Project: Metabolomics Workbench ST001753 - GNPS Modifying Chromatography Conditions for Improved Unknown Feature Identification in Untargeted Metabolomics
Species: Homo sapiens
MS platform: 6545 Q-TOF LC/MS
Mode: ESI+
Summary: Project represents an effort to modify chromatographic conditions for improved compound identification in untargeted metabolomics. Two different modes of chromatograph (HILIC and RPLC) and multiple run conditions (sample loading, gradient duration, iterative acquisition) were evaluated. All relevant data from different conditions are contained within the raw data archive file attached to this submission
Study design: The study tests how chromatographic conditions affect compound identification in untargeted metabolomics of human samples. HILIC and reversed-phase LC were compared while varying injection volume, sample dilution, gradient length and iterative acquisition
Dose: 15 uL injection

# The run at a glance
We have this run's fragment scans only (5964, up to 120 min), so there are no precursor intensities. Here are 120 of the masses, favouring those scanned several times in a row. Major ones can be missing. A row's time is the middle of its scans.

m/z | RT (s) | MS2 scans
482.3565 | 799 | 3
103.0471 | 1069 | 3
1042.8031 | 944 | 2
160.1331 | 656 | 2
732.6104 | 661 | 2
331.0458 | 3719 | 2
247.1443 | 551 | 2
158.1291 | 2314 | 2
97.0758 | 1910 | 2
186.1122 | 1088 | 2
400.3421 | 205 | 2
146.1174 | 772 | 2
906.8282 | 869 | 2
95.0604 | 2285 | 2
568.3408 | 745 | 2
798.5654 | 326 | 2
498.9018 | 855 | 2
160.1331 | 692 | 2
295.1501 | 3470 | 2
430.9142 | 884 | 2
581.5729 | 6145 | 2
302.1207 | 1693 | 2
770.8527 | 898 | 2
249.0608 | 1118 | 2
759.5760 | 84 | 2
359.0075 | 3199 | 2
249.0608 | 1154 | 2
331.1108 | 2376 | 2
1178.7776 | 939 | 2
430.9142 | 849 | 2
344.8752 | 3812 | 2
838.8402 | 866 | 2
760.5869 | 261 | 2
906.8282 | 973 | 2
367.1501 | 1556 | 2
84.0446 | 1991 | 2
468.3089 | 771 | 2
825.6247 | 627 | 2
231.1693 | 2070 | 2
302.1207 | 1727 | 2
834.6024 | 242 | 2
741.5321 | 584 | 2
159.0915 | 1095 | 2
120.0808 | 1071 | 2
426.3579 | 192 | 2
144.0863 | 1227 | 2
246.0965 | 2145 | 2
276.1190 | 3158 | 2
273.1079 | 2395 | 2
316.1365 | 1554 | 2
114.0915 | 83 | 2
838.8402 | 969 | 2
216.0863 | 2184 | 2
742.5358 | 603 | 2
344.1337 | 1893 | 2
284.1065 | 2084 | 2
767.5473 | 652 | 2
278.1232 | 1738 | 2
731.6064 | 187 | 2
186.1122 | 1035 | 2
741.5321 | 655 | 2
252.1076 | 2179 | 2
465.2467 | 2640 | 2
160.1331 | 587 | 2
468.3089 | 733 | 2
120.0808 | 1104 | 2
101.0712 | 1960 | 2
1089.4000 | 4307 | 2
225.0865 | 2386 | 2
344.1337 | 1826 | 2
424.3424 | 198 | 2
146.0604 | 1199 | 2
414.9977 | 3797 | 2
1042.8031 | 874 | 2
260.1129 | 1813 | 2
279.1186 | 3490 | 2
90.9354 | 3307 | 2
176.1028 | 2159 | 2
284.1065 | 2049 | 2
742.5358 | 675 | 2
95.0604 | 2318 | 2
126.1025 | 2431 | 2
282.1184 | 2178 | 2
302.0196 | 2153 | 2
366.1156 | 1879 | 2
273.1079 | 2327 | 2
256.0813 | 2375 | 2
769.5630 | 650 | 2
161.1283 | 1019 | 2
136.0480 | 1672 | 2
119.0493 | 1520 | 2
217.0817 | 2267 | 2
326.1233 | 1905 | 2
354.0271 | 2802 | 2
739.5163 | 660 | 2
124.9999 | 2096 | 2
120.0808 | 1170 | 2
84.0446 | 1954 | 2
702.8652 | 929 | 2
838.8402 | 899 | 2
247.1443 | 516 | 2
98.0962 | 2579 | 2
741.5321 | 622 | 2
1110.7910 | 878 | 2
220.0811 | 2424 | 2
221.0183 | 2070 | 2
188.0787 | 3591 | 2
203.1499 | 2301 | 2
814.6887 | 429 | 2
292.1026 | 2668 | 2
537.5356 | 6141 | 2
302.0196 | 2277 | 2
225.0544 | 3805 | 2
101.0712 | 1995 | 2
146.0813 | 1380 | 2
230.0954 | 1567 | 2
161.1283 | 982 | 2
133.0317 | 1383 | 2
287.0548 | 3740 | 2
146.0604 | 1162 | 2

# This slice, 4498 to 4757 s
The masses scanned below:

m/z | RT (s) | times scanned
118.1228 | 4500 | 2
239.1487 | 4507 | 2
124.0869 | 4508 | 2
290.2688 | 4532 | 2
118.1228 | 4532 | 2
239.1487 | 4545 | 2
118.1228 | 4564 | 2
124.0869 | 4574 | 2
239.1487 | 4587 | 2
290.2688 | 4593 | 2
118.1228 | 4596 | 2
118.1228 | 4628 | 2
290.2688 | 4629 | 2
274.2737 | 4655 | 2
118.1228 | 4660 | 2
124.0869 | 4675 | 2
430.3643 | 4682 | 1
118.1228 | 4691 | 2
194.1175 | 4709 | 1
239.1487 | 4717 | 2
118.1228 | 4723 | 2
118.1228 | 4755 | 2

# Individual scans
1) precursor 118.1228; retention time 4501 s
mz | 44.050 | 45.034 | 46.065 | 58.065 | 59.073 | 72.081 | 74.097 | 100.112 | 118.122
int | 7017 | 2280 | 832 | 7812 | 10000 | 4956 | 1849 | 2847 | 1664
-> [M+H]+ of C6H15NO, probably N,N-Diethylethanolamine, CCN(CC)CCO. Estimated probability 0.80. Likely class: Organonitrogen compounds.
Peak assignments:
- 44.050 C2H6N+
- 45.034 C2H5O+
- 46.065 C2H8N+
- 58.065 C3H8N+
- 72.081 C4H10N+
- 74.097 C4H12N+
- 100.112 C6H14N+
- 118.122 C6H16NO+ (precursor)
Chance of each structure for C6H15NO [M+H]+:
- N,N-Diethylethanolamine, CCN(CC)CCO 0.80
- other 0.20

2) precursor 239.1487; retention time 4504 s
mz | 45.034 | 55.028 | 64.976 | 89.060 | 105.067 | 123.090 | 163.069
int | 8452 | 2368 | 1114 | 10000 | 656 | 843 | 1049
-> [M+H]+ of C10H22O6, probably pentaethylene glycol, OCCOCCOCCOCCOCCO. Estimated probability 0.76. Likely class: Organooxygen compounds. A better scan would help confirm this.
Peak assignments:
- 45.034 C2H5O+
- 89.060 C4H9O2+ (piece *CCOCCO)
Chance of each structure for C10H22O6 [M+H]+:
- pentaethylene glycol, OCCOCCOCCOCCOCCO 0.76
- other 0.24

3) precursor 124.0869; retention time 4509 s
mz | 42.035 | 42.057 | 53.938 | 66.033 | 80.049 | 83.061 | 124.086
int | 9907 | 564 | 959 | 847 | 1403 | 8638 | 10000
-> Composition C6H10N3+; not identified further. A better scan would help confirm this. Estimated probability 0.98.
Peak assignments:
- 80.049 C5H6N+
- 83.061 C4H7N2+
- 124.086 C6H10N3+ (precursor)

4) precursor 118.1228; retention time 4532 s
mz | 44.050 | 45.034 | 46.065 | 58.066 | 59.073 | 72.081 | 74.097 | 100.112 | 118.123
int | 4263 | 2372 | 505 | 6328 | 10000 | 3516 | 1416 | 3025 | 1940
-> [M+H]+ of C6H15NO, probably N,N-Diethylethanolamine, CCN(CC)CCO. Estimated probability 0.80. Likely class: Organonitrogen compounds.
Peak assignments:
- 44.050 C2H6N+
- 45.034 C2H5O+
- 46.065 C2H8N+
- 58.066 C3H8N+
- 72.081 C4H10N+
- 74.097 C4H12N+
- 100.112 C6H14N+
- 118.123 C6H16NO+ (precursor)
Chance of each structure for C6H15NO [M+H]+:
- N,N-Diethylethanolamine, CCN(CC)CCO 0.80
- other 0.20

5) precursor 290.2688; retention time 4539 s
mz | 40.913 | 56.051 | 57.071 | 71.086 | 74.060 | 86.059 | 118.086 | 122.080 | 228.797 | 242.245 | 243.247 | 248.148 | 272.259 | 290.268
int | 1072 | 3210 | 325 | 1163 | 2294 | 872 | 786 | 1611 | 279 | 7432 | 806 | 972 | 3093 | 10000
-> Composition C16H36NO3+; not identified further. A better scan would help confirm this.

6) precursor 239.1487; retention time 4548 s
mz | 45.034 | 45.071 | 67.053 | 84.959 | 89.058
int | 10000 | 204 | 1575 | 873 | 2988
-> [M+H]+ of C10H22O6, probably pentaethylene glycol, OCCOCCOCCOCCOCCO. Estimated probability 0.76. Likely class: Organooxygen compounds. A better scan would help confirm this.
Peak assignments:
- 45.034 C2H5O+
Chance of each structure for C10H22O6 [M+H]+:
- pentaethylene glycol, OCCOCCOCCOCCOCCO 0.76
- other 0.24

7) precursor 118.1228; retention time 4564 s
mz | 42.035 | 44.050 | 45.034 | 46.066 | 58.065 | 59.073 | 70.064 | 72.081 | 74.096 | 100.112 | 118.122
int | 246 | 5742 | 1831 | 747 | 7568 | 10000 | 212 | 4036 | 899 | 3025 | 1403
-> [M+H]+ of C6H15NO, probably N,N-Diethylethanolamine, CCN(CC)CCO. Estimated probability 0.80. Likely class: Organonitrogen compounds.
Peak assignments:
- 44.050 C2H6N+
- 45.034 C2H5O+
- 46.066 C2H8N+
- 58.065 C3H8N+
- 72.081 C4H10N+
- 74.096 C4H12N+
- 100.112 C6H14N+
- 118.122 C6H16NO+ (precursor)
Chance of each structure for C6H15NO [M+H]+:
- N,N-Diethylethanolamine, CCN(CC)CCO 0.80
- other 0.20

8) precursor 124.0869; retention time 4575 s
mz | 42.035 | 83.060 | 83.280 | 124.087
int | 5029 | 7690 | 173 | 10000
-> Composition C6H10N3+; not identified further. A better scan would help confirm this. Estimated probability 0.98.
Peak assignments:
- 42.035 C2H4N+
- 83.060 C4H7N2+
- 124.087 C6H10N3+ (precursor)

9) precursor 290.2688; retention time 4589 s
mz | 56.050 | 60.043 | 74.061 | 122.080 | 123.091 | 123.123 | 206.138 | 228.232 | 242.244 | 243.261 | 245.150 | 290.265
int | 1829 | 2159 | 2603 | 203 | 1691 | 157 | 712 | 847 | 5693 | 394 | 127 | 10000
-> Low-mass fragments fit 56.050 C3H6N+.

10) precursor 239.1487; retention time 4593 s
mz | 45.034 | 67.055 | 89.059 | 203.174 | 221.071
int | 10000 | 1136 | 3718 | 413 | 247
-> Likely pentaethylene glycol, OCCOCCOCCOCCOCCO or a close isomer (C10H22O6, [M+H]+). Estimated probability 0.86. Likely class: Organooxygen compounds.
Peak assignments:
- 45.034 C2H5O+
- 67.055 C5H7+
- 89.059 C4H9O2+
Chance of each structure for C10H22O6 [M+H]+:
- pentaethylene glycol, OCCOCCOCCOCCOCCO 0.40
- other 0.60

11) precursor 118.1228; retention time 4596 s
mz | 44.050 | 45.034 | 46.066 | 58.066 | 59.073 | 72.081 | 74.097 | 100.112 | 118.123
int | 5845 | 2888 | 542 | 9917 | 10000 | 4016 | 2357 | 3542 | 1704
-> [M+H]+ of C6H15NO, probably N,N-Diethylethanolamine, CCN(CC)CCO. Estimated probability 0.80. Likely class: Organonitrogen compounds.
Peak assignments:
- 44.050 C2H6N+
- 45.034 C2H5O+
- 46.066 C2H8N+
- 58.066 C3H8N+
- 72.081 C4H10N+
- 74.097 C4H12N+
- 100.112 C6H14N+
- 118.123 C6H16NO+ (precursor)
Chance of each structure for C6H15NO [M+H]+:
- N,N-Diethylethanolamine, CCN(CC)CCO 0.80
- other 0.20

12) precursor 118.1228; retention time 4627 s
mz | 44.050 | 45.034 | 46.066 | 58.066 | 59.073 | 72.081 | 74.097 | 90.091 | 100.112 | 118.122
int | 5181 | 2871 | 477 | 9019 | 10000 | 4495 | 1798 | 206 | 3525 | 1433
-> [M+H]+ of C6H15NO, probably N,N-Diethylethanolamine, CCN(CC)CCO. Estimated probability 0.80. Likely class: Organonitrogen compounds.
Peak assignments:
- 44.050 C2H6N+
- 45.034 C2H5O+
- 46.066 C2H8N+
- 58.066 C3H8N+
- 72.081 C4H10N+
- 74.097 C4H12N+
- 100.112 C6H14N+
- 118.122 C6H16NO+ (precursor)
Chance of each structure for C6H15NO [M+H]+:
- N,N-Diethylethanolamine, CCN(CC)CCO 0.80
- other 0.20

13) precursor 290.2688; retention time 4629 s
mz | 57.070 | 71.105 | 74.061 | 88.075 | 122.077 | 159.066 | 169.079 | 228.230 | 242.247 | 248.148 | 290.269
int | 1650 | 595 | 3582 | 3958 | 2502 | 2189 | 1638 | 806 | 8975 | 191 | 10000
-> [M+H]+ of C16H35NO3; a weak lead is N,N-bis(2-hydroxyethyl)dodecan-1-amine oxide, CCCCCCCCCCCC[N+]([O-])(CCO)CCO or something close to it. Estimated probability 0.52. Likely class: Organonitrogen compounds.
Peak assignments:
- 57.070 C4H9+
- 74.061 C3H8NO+
- 88.075 C4H10NO+
- 242.247 C15H32NO+
- 290.269 C16H36NO3+ (precursor)

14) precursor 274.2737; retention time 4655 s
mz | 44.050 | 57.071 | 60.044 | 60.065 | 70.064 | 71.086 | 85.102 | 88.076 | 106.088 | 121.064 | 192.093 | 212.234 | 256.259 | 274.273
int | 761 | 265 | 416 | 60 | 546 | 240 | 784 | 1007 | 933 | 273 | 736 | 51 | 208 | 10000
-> Composition C16H36NO2+; not identified further. Estimated probability 1.00.
Peak assignments:
- 44.050 C2H6N+
- 60.044 C2H6NO+
- 71.086 C5H11+
- 85.102 C6H13+
- 88.076 C4H10NO+
- 274.273 C16H36NO2+ (precursor)

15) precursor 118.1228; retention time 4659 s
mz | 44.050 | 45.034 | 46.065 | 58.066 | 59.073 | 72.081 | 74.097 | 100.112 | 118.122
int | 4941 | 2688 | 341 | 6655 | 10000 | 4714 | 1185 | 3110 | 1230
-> [M+H]+ of C6H15NO, probably N,N-Diethylethanolamine, CCN(CC)CCO. Estimated probability 0.80. Likely class: Organonitrogen compounds.
Peak assignments:
- 44.050 C2H6N+
- 45.034 C2H5O+
- 58.066 C3H8N+
- 72.081 C4H10N+
- 74.097 C4H12N+
- 100.112 C6H14N+
- 118.122 C6H16NO+ (precursor)
Chance of each structure for C6H15NO [M+H]+:
- N,N-Diethylethanolamine, CCN(CC)CCO 0.80
- other 0.20

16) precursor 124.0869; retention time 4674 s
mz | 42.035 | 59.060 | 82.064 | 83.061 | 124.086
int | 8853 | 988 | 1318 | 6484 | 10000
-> Composition C6H10N3+; not identified further. A better scan would help confirm this. Estimated probability 0.95.
Peak assignments:
- 42.035 C2H4N+
- 59.060 C2H7N2+
- 83.061 C4H7N2+
- 124.086 C6H10N3+ (precursor)

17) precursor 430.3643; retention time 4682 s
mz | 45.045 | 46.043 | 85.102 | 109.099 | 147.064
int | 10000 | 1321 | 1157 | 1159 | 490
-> Low-mass fragments fit 85.102 C6H13+. Ranked ion formulas (unconfirmed): C23H48N3O4+, score 0.13.

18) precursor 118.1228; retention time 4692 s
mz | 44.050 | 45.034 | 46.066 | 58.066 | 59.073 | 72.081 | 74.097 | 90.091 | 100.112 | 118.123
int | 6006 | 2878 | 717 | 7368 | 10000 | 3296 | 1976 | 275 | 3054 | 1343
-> [M+H]+ of C6H15NO, probably N,N-Diethylethanolamine, CCN(CC)CCO. Estimated probability 0.80. Likely class: Organonitrogen compounds.
Peak assignments:
- 44.050 C2H6N+
- 45.034 C2H5O+
- 46.066 C2H8N+
- 58.066 C3H8N+
- 72.081 C4H10N+
- 74.097 C4H12N+
- 100.112 C6H14N+
- 118.123 C6H16NO+ (precursor)
Chance of each structure for C6H15NO [M+H]+:
- N,N-Diethylethanolamine, CCN(CC)CCO 0.80
- other 0.20

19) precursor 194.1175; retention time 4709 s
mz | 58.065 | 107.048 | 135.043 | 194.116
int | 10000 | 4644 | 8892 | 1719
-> [M]+ of C11H16NO2; best candidate, uncertain: (4-carboxyphenyl)methyl-trimethylazanium, C[N+](C)(C)Cc1ccc(C(=O)O)cc1. Estimated probability 0.57.
Peak assignments:
- 58.065 C3H8N+
- 107.048 C7H7O+
- 135.043 C8H7O2+
- 194.116 C11H16NO2+ (precursor)
Chance of each structure for C11H16NO2 [M]+:
- (4-carboxyphenyl)methyl-trimethylazanium, C[N+](C)(C)Cc1ccc(C(=O)O)cc1 0.57
- (3-carboxyphenyl)methyl-trimethylazanium, C[N+](C)(C)Cc1cccc(C(=O)O)c1 0.06
- other 0.37

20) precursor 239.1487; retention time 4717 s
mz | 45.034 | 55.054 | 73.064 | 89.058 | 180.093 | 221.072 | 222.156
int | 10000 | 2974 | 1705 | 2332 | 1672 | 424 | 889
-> C10H23O6+; most likely C10H22O6 as [M+H]+. No structure assigned. Estimated probability 0.89. Likely class: Organooxygen compounds.
Peak assignments:
- 45.034 C2H5O+
- 55.054 C4H7+
- 73.064 C4H9O+

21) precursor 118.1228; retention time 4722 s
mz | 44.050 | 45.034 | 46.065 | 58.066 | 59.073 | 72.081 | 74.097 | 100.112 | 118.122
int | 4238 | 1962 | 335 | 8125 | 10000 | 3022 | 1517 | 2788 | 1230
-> [M+H]+ of C6H15NO, probably N,N-Diethylethanolamine, CCN(CC)CCO. Estimated probability 0.80. Likely class: Organonitrogen compounds.
Peak assignments:
- 44.050 C2H6N+
- 45.034 C2H5O+
- 58.066 C3H8N+
- 72.081 C4H10N+
- 74.097 C4H12N+
- 100.112 C6H14N+
- 118.122 C6H16NO+ (precursor)
Chance of each structure for C6H15NO [M+H]+:
- N,N-Diethylethanolamine, CCN(CC)CCO 0.80
- other 0.20

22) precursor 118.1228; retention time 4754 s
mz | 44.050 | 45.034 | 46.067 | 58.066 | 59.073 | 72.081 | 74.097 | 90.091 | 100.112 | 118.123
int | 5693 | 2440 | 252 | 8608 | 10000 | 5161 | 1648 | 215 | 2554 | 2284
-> [M+H]+ of C6H15NO, probably N,N-Diethylethanolamine, CCN(CC)CCO. Estimated probability 0.80. Likely class: Organonitrogen compounds.
Peak assignments:
- 44.050 C2H6N+
- 45.034 C2H5O+
- 58.066 C3H8N+
- 72.081 C4H10N+
- 74.097 C4H12N+
- 100.112 C6H14N+
- 118.123 C6H16NO+ (precursor)
Chance of each structure for C6H15NO [M+H]+:
- N,N-Diethylethanolamine, CCN(CC)CCO 0.80
- other 0.20

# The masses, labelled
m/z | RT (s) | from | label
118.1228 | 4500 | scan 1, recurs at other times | likely N,N-Diethylethanolamine, C6H15NO [M+H]+, usually a lab contaminant (perhaps background, or a peak's tail)
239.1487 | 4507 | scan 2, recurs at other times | likely pentaethylene glycol, C10H22O6 [M+H]+, usually a lab contaminant (perhaps background, or a peak's tail)
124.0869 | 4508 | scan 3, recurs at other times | probably C6H10N3+ (perhaps background, or a peak's tail)
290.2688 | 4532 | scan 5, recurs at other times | probably C16H36NO3+ (perhaps background, or a peak's tail)
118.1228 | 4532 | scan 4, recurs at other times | likely N,N-Diethylethanolamine, C6H15NO [M+H]+, usually a lab contaminant (perhaps background, or a peak's tail)
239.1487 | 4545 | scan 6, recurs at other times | likely pentaethylene glycol, C10H22O6 [M+H]+, usually a lab contaminant (perhaps background, or a peak's tail)
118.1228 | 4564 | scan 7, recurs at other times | likely N,N-Diethylethanolamine, C6H15NO [M+H]+, usually a lab contaminant (perhaps background, or a peak's tail)
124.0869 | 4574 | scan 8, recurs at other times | probably C6H10N3+ (perhaps background, or a peak's tail)
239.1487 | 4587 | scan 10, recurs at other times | likely pentaethylene glycol or an isomer, C10H22O6 [M+H]+, usually a lab contaminant (perhaps background, or a peak's tail)
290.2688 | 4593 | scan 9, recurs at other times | unassigned (perhaps background, or a peak's tail)
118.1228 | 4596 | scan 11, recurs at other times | likely N,N-Diethylethanolamine, C6H15NO [M+H]+, usually a lab contaminant (perhaps background, or a peak's tail)
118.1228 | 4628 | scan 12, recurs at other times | likely N,N-Diethylethanolamine, C6H15NO [M+H]+, usually a lab contaminant (perhaps background, or a peak's tail)
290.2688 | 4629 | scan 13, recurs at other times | tentatively N,N-bis(2-hydroxyethyl)dodecan-1-amine oxide or an isomer, C16H35NO3 [M+H]+, usually a lab contaminant (perhaps background, or a peak's tail)
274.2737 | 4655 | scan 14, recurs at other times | C16H36NO2+ (perhaps background, or a peak's tail)
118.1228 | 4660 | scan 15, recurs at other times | likely N,N-Diethylethanolamine, C6H15NO [M+H]+, usually a lab contaminant (perhaps background, or a peak's tail)
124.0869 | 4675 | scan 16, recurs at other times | probably C6H10N3+ (perhaps background, or a peak's tail)
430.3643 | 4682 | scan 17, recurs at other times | unassigned (perhaps background, or a peak's tail)
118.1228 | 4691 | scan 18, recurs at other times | likely N,N-Diethylethanolamine, C6H15NO [M+H]+, usually a lab contaminant (perhaps background, or a peak's tail)
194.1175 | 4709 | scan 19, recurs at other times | tentatively (4-carboxyphenyl)methyl-trimethylazanium, C11H16NO2 [M]+, usually a lab contaminant (perhaps background, or a peak's tail)
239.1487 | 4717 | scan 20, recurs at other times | probably C10H22O6 [M+H]+ (perhaps background, or a peak's tail)
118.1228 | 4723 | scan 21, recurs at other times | likely N,N-Diethylethanolamine, C6H15NO [M+H]+, usually a lab contaminant (perhaps background, or a peak's tail)
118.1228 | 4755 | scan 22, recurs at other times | likely N,N-Diethylethanolamine, C6H15NO [M+H]+, usually a lab contaminant (perhaps background, or a peak's tail)